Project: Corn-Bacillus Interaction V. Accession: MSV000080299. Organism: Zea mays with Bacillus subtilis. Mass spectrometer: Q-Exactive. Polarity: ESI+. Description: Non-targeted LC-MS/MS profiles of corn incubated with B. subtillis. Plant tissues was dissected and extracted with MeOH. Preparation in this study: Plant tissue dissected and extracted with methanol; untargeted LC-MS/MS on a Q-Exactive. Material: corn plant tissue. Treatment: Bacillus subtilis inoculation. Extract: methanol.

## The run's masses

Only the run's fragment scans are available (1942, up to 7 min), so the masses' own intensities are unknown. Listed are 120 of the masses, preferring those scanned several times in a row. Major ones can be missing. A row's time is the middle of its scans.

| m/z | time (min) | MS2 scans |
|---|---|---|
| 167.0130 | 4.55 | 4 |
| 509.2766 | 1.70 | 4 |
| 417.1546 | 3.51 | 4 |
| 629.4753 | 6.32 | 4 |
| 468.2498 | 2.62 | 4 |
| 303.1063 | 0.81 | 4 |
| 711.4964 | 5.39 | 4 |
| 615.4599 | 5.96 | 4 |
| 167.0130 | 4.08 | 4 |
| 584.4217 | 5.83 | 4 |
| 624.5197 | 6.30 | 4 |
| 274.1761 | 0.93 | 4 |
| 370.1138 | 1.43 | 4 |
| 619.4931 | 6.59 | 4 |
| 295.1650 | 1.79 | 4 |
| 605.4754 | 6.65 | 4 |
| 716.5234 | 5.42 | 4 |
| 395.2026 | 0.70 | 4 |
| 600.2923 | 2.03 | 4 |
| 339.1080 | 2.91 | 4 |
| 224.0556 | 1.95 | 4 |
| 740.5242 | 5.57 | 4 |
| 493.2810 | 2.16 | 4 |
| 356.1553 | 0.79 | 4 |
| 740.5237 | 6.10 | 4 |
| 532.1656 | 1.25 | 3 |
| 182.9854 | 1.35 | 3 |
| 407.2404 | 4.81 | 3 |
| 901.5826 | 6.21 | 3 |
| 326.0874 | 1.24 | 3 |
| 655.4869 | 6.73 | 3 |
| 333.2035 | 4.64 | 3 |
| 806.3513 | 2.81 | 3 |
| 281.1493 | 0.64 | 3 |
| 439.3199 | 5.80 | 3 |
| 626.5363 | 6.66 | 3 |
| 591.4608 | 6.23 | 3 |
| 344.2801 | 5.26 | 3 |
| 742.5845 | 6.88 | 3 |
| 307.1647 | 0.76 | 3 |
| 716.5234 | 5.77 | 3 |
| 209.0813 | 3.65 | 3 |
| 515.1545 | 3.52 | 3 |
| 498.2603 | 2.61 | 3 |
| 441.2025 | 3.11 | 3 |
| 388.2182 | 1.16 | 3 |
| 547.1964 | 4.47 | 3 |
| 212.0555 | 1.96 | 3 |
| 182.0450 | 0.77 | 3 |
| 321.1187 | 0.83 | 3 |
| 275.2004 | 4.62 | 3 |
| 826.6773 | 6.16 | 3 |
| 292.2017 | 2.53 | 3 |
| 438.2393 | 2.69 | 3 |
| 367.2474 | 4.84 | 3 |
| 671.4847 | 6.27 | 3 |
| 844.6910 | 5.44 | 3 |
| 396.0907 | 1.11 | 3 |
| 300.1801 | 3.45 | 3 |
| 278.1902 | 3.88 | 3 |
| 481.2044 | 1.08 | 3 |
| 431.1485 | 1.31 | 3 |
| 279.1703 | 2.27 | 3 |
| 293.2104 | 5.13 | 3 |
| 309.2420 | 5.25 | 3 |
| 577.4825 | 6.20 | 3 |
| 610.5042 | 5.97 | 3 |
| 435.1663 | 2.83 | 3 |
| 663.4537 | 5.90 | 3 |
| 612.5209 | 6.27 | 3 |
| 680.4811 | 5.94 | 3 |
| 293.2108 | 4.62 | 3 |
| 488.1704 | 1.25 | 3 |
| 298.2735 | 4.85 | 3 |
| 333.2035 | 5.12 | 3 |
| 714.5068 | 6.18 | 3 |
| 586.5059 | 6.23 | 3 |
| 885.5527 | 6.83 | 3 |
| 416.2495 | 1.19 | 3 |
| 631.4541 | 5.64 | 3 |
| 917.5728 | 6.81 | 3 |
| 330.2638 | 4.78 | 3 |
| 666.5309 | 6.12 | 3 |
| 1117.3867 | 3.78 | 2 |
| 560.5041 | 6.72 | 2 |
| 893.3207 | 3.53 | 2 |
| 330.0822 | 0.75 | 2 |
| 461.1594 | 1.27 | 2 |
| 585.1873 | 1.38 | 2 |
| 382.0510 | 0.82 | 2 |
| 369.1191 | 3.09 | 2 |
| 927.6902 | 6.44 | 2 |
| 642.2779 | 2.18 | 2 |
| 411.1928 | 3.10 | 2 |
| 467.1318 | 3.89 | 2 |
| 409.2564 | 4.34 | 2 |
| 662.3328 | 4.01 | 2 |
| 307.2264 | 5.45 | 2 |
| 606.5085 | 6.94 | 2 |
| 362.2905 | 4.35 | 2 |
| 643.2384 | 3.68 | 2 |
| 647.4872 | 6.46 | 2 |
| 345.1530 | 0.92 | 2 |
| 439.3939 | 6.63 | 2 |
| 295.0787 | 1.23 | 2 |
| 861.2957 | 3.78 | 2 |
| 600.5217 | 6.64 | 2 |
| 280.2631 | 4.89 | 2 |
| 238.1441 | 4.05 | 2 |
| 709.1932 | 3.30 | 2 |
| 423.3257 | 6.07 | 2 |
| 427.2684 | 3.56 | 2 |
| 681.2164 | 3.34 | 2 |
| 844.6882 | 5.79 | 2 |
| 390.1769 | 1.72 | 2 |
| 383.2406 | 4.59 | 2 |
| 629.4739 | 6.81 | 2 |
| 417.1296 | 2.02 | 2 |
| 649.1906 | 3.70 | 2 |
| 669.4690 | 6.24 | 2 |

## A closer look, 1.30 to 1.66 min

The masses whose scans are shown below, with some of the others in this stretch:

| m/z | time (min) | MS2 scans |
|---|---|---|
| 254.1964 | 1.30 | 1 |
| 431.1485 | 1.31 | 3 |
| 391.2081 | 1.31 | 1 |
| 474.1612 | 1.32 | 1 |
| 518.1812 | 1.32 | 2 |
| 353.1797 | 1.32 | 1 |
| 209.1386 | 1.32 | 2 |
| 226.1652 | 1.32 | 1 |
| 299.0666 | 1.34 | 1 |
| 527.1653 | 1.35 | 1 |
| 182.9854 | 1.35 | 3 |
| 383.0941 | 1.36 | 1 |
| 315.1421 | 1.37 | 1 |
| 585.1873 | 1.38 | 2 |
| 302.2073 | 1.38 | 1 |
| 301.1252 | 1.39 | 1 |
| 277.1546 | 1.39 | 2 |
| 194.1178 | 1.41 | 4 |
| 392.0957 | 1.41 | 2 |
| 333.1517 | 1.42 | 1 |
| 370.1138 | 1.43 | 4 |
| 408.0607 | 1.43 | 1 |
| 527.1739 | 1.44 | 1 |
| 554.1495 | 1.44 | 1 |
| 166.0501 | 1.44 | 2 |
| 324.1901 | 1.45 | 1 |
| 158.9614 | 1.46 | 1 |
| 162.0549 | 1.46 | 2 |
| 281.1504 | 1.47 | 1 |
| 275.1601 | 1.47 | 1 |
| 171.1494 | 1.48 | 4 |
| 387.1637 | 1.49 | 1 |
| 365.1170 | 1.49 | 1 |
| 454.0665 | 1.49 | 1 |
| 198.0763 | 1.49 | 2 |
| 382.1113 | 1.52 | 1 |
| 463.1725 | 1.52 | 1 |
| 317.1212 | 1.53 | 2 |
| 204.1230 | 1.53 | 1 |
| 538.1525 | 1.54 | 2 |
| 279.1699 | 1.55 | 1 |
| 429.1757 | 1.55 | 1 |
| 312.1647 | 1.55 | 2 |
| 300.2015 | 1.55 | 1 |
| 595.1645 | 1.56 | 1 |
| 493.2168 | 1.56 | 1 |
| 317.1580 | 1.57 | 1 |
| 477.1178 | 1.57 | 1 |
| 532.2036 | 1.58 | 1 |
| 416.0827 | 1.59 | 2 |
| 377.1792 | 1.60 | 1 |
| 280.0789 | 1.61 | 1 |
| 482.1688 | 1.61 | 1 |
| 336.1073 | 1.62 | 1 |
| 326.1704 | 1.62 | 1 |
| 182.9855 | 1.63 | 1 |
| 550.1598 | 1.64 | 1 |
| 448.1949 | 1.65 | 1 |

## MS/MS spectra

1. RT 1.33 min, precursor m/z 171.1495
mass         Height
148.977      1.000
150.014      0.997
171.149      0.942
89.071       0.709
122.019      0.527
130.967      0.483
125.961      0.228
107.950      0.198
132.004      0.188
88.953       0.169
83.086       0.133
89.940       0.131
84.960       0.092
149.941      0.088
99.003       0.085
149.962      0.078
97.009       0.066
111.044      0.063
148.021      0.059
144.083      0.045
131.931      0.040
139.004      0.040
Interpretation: Tentative composition C9H19N2O+. This scan alone may not settle the call. Some main peaks are unassigned, so the spectrum may be mixed.

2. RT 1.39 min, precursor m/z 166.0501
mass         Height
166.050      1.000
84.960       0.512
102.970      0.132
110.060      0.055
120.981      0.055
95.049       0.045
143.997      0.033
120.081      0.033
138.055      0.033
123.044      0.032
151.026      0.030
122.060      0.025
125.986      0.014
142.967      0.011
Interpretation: Probably not a sample metabolite as such: calcium adduct ion, CaC2H12N3O3+.

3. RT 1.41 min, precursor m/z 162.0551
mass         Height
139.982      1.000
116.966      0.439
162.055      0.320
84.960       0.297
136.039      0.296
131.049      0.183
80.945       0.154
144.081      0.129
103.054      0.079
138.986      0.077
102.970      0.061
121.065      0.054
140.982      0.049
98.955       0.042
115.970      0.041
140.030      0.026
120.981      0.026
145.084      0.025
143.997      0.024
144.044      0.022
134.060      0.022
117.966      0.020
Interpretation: Ion formula C9H8NO2+; adduct and structure open. May be an in-source fragment. Some main peaks are unassigned, so the spectrum may be mixed.

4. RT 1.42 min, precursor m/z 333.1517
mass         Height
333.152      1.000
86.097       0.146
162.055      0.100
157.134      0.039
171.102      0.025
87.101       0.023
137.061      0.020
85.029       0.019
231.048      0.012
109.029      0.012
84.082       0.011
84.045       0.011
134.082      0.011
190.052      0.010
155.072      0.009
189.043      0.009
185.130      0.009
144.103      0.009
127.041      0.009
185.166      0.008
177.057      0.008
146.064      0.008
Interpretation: Low-mass fragments fit 171.102 C9H15O3+, 109.029 C6H5O2+, 86.097 C5H12N+, 85.029 C4H5O2+, 84.082 C5H10N+, 84.045 C4H6NO+. Often a marker: 86.097 (leucine or isoleucine immonium); isomers are possible.

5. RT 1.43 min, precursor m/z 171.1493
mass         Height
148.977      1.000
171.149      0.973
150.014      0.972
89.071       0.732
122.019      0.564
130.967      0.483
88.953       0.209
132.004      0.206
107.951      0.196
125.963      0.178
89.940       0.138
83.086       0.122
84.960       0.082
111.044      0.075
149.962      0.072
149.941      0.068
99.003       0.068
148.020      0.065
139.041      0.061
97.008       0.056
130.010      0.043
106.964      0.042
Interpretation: Tentative composition C9H19N2O+. This scan alone may not settle the call. Some main peaks are unassigned, so the spectrum may be mixed.

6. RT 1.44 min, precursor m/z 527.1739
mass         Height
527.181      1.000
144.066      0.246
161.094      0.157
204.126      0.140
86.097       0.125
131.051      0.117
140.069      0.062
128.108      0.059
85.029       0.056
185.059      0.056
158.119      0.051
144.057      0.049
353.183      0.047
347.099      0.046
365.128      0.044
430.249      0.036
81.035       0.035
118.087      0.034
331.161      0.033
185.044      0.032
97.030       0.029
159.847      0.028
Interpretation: Low-mass fragments fit 144.066 C6H10NO3+, 118.087 C5H12NO2+, 86.097 C5H12N+, 85.029 C4H5O2+. Often a marker: 86.097 (leucine or isoleucine immonium); isomers are possible.

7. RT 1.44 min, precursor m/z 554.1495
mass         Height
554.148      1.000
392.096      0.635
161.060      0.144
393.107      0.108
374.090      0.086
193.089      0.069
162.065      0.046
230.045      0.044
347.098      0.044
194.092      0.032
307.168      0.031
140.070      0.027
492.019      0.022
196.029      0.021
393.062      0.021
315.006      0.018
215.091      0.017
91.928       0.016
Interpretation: Tentative composition C22H29NNaO14+.
Fragment ions: 161.060 C10H9O2+ | 193.089 C14H11N+• | 230.045 C12H8NO4+ | 307.168 C19H24NaO2+ | 347.098 C14H19O10+ | 374.090 C9H21NNaO13+ | 392.096 C16H19NNaO9+ | 393.107 C18H19NO9+• | 554.148 C22H29NNaO14+ (precursor)

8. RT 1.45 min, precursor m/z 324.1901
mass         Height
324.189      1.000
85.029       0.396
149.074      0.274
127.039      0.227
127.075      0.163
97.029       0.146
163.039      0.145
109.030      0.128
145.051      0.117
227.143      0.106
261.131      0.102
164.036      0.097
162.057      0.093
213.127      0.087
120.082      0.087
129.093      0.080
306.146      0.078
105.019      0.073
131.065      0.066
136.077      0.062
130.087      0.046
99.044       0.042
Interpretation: Low-mass fragments fit 130.087 C6H12NO2+, 105.019 C3H5O4+, 99.044 C5H7O2+, 97.029 C5H5O2+, 85.029 C4H5O2+.

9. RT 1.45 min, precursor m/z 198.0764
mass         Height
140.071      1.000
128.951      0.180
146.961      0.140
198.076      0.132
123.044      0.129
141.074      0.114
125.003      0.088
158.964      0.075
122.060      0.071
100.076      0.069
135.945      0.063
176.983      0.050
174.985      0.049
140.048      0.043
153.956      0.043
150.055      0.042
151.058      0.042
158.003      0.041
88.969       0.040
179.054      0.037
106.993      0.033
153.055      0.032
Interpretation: Likely formula C9H11NO4 ([M+H]+, ion C9H12NO4+). This scan alone may not settle the call.
Fragment ions: 100.076 C5H10NO+ | 122.060 C7H8NO+ | 123.044 C7H7O2+ | 140.071 C7H10NO2+ | 150.055 C8H8NO2+ | 198.076 C9H12NO4+ (precursor)

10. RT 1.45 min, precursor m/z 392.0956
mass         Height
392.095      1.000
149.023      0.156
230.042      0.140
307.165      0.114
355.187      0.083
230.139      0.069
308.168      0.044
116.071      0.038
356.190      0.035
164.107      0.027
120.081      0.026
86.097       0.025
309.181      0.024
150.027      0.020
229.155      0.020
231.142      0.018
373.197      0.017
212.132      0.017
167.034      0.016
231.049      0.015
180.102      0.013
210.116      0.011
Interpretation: Ion formula C16H19NNaO9+; adduct and structure open. This ion alone may not settle the call.

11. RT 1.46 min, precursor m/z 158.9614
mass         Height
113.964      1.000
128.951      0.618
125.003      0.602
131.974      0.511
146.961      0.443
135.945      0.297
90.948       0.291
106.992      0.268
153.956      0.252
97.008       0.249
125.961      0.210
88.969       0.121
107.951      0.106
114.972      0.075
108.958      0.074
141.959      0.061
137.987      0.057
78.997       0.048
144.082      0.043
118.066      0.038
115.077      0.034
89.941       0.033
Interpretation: Likely salt cluster ion.

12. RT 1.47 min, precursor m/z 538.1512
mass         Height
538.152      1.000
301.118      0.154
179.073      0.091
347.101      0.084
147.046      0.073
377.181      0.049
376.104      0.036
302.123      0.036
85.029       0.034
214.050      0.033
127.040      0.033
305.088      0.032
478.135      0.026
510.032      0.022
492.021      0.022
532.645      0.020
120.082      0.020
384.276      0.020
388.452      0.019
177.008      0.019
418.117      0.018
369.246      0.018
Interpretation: Tentative composition C22H29NNaO13+. This scan alone may not settle the call.

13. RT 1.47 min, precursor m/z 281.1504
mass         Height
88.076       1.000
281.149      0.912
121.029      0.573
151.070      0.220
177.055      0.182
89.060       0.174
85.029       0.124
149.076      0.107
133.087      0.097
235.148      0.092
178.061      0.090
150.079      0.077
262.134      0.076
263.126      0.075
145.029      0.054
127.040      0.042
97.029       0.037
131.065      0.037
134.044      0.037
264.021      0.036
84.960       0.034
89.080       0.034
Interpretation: Tentative composition C14H21N2O4+.
Fragment ions: 85.029 C4H5O2+ | 88.076 C4H10NO+ | 121.029 C7H5O2+ | 127.040 C6H7O3+ | 145.029 C9H5O2+ | 177.055 C10H9O3+ | 281.149 C14H21N2O4+ (precursor)

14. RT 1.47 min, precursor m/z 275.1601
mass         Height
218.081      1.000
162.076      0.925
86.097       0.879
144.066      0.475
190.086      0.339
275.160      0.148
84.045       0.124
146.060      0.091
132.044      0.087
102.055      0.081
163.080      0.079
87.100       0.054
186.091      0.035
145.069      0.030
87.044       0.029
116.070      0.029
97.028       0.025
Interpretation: Likely formula C12H22N2O5 ([M+H]+, ion C12H23N2O5+). Class: Carboxylic acids and derivatives.
Fragment ions: 84.045 C4H6NO+ | 86.097 C5H12N+ | 102.055 C4H8NO2+ | 132.044 C8H6NO+ | 144.066 C6H10NO3+ | 146.060 C9H8NO+ | 162.076 C6H12NO4+ | 190.086 C11H12NO2+ | 275.160 C12H23N2O5+ (precursor)

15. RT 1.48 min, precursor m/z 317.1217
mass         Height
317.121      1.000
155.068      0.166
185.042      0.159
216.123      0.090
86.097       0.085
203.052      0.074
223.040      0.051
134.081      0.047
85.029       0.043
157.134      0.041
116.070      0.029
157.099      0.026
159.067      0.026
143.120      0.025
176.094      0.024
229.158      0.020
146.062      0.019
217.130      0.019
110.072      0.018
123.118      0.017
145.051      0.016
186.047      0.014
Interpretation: Precursor loses C6H10O5 to 155.068. Low-mass fragments fit 134.081 C5H12NO3+, 116.070 C5H10NO2+, 86.097 C5H12N+, 85.029 C4H5O2+. Often a marker: 86.097 (leucine or isoleucine immonium); isomers are possible.

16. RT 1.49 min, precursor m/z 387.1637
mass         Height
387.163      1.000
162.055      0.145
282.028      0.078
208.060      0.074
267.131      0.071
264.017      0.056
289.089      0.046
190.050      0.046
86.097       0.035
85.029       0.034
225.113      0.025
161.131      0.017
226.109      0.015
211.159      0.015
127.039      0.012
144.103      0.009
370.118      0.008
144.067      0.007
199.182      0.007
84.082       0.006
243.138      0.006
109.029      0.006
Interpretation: Low-mass fragments fit 144.103 C7H14NO2+, 127.039 C6H7O3+, 86.097 C5H12N+, 85.029 C4H5O2+. Often a marker: 86.097 (leucine or isoleucine immonium); isomers are possible.

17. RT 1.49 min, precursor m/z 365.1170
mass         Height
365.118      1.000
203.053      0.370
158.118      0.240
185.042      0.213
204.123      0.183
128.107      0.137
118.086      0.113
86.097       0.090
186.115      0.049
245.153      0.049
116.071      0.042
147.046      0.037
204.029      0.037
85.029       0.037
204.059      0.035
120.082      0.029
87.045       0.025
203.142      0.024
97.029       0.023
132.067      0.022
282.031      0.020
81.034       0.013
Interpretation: Ranked ion formulas (unconfirmed): C17H21N2O5S+, score 0.62. The first would be C17H20N2O5S as [M+H]+. Assuming C17H21N2O5S+: assigned product ions: 245.153 C16H21O2+, 204.029 C10H6NO4+, 203.053 C12H11OS+, 185.042 C12H9S+, 158.118 C8H16NO2+, 132.067 C5H10NO3+, 128.107 C7H14NO+, 118.086 C5H12NO2+, 116.071 C5H10NO2+, 97.029 C5H5O2+, 87.045 C4H7O2+, 86.097 C5H12N+, 85.029 C4H5O2+.

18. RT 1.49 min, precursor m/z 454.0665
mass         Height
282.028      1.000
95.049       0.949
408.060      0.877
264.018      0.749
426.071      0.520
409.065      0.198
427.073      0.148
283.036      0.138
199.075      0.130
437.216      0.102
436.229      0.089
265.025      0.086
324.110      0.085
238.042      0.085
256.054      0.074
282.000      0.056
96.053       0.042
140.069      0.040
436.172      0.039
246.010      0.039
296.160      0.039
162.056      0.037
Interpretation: Precursor loses CO to 426.071, CH2O2 to 408.060. Ranked ion formulas (unconfirmed): C21H18ClNNaO7+, score 0.11.

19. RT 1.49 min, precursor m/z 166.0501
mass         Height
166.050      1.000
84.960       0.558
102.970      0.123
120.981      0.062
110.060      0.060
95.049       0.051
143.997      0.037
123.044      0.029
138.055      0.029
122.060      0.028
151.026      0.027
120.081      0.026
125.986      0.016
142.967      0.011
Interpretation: Probably not a sample metabolite as such: calcium adduct ion, CaC2H12N3O3+.

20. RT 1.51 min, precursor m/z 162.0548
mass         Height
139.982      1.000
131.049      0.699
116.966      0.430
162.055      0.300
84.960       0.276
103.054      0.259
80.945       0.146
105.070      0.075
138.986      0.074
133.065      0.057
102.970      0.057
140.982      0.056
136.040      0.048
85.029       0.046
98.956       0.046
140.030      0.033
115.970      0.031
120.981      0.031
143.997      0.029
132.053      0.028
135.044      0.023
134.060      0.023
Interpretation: Tentative composition C9H8NO2+. May be an in-source fragment. Some main peaks are unassigned, so the spectrum may be mixed.

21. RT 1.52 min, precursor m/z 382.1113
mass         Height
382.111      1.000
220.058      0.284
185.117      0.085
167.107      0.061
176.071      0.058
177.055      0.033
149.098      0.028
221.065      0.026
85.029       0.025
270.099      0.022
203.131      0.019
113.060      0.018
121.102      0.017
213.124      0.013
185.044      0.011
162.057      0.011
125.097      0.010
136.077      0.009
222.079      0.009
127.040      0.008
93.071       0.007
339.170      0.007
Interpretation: Likely formula C15H21NO9 ([M+Na]+, ion C15H21NNaO9+). This ion alone may not settle the call.
Fragment ions: 85.029 C4H5O2+ | 113.060 C6H9O2+ | 121.102 C9H13+ | 167.107 C10H15O2+ | 176.071 C10H10NO2+ | 177.055 C10H9O3+ | 185.117 C10H17O3+ | 213.124 C13H18NaO+ | 220.058 C9H11NNaO4+ | 221.065 C8H13O7+ | 382.111 C15H21NNaO9+ (precursor)

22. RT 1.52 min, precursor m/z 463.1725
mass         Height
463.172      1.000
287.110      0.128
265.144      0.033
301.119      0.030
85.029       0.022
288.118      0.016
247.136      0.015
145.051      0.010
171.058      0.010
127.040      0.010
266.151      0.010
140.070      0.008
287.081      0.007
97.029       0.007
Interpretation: Precursor loses C6H10O5 to 301.119. Low-mass fragments fit 97.029 C5H5O2+, 85.029 C4H5O2+.

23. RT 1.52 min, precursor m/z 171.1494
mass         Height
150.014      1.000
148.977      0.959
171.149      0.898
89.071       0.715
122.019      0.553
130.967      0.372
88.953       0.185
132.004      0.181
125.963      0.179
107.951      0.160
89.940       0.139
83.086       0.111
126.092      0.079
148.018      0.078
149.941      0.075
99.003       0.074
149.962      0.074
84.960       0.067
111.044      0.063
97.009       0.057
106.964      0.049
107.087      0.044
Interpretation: Tentative composition C9H19N2O+. May be an in-source fragment. Some main peaks are unassigned, so the spectrum may be mixed.

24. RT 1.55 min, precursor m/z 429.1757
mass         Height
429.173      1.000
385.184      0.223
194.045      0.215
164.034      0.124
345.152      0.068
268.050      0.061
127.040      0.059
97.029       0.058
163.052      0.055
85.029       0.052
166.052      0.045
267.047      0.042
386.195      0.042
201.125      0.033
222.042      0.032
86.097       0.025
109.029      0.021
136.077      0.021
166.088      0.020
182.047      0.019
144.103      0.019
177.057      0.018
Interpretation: Low-mass fragments fit 86.097 C5H12N+, 85.029 C4H5O2+.

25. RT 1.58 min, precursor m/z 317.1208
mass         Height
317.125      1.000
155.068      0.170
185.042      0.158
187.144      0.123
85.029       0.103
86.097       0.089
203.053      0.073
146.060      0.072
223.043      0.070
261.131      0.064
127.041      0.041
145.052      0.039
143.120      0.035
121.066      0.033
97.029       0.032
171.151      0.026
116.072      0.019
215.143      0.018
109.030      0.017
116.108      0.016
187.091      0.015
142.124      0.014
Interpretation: Precursor loses C6H10O5 to 155.068. Low-mass fragments fit 116.072 C5H10NO2+, 97.029 C5H5O2+, 86.097 C5H12N+, 85.029 C4H5O2+. Often a marker: 86.097 (leucine or isoleucine immonium); isomers are possible.

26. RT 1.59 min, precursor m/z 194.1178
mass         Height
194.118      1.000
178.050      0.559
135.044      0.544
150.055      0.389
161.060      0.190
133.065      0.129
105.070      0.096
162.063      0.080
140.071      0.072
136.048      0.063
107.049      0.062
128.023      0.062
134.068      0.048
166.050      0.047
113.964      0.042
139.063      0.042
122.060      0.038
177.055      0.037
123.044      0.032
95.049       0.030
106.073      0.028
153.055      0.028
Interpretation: Ion formula C11H16NO2+; adduct and structure open.
Fragment ions: 95.049 C6H7O+ | 105.070 C8H9+ | 107.049 C7H7O+ | 122.060 C7H8NO+ | 123.044 C7H7O2+ | 133.065 C9H9O+ | 135.044 C8H7O2+ | 140.071 C7H10NO2+ | 150.055 C8H8NO2+ | 194.118 C11H16NO2+ (precursor)

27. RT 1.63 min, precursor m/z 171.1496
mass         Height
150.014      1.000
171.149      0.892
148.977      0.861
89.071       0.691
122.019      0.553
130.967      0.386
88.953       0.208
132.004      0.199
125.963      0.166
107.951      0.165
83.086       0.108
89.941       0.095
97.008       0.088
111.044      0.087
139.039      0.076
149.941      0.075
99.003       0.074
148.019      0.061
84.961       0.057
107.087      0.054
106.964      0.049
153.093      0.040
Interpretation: Tentative composition C9H19N2O+. This spectrum alone may not be enough to confirm it. Some main peaks are unassigned, so the spectrum may be mixed.

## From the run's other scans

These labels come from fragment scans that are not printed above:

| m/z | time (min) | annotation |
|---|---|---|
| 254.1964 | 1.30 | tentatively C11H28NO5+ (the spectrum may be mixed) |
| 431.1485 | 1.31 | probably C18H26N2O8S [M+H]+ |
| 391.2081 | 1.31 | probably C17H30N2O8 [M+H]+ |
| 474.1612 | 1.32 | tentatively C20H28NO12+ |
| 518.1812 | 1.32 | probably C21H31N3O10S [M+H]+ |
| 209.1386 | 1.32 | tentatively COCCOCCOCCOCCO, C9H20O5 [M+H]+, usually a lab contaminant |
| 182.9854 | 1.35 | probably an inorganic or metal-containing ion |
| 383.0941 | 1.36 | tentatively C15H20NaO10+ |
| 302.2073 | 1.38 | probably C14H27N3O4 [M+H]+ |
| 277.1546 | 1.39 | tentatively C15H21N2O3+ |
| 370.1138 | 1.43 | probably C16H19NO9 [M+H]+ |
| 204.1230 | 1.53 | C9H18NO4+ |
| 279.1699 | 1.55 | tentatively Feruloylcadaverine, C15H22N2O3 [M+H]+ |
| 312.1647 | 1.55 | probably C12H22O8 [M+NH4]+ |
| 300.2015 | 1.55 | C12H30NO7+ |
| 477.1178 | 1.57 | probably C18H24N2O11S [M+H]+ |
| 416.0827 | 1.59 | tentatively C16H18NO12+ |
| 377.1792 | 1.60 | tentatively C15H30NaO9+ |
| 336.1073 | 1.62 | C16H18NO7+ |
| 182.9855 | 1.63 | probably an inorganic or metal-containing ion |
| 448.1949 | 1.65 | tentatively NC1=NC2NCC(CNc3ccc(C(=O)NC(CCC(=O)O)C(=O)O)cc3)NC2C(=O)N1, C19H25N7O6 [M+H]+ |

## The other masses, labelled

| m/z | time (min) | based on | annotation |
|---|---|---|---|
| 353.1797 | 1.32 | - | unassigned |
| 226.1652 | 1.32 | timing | probably [M+NH4]+ of the molecule that gives 209.1386 (tentatively COCCOCCOCCOCCO), usually a lab contaminant |
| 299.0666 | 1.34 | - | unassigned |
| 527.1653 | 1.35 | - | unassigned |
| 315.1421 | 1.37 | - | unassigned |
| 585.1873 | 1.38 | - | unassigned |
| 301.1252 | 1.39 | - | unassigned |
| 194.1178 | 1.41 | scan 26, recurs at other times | C11H16NO2+ (perhaps background, or a peak's tail) |
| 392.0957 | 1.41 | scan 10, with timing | probably [M+Na]+ of the molecule that gives 370.1138 (C16H19NO9) |
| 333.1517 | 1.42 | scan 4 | unassigned |
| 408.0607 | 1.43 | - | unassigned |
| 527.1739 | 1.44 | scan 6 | unassigned |
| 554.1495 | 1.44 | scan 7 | tentatively C22H29NNaO14+ |
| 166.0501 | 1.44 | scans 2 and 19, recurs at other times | probably a calcium adduct ion (perhaps background, or a peak's tail) |
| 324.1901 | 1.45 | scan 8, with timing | probably [M+Na]+ of the molecule that gives 302.2073 (C14H27N3O4) |
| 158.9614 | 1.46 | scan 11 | probably a salt cluster ion |
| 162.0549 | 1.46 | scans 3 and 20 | probably C9H8NO2+ (the spectrum may be mixed) |
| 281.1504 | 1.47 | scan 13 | tentatively C14H21N2O4+ |
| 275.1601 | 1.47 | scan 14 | probably C12H22N2O5 [M+H]+ |
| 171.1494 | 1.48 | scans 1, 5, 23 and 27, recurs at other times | tentatively C9H19N2O+ (the spectrum may be mixed) (perhaps background, or a peak's tail) |
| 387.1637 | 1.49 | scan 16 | unassigned |
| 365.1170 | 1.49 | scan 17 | unassigned |
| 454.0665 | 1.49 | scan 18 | unassigned |
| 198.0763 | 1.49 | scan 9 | probably C9H11NO4 [M+H]+ |
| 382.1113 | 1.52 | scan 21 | probably C15H21NO9 [M+Na]+ |
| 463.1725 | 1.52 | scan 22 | unassigned |
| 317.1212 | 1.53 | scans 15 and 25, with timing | probably [M+Na]+ of the molecule that gives 312.1647 (C12H22O8) |
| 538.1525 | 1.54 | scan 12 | tentatively C22H29NNaO13+ |
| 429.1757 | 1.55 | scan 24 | unassigned |
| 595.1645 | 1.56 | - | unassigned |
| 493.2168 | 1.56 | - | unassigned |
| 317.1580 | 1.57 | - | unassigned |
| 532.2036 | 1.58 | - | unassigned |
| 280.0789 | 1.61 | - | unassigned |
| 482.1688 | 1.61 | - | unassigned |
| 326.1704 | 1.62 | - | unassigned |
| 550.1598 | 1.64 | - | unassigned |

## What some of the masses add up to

- At 1.32 min, 2 masses probably come from one molecule, tentatively COCCOCCOCCOCCO (C9H20O5), usually a lab contaminant: 209.1386 [M+H]+ and 226.1652 [M+NH4]+.
- At 1.38 min, 2 masses probably come from one molecule, C14H27N3O4: 302.2073 [M+H]+ and 324.1901 [M+Na]+.
- At 1.43 min, 2 masses probably come from one molecule, C16H19NO9: 370.1138 [M+H]+ and 392.0957 [M+Na]+.
- At 1.55 min, 2 masses probably come from one molecule, C12H22O8: 312.1647 [M+NH4]+ and 317.1212 [M+Na]+.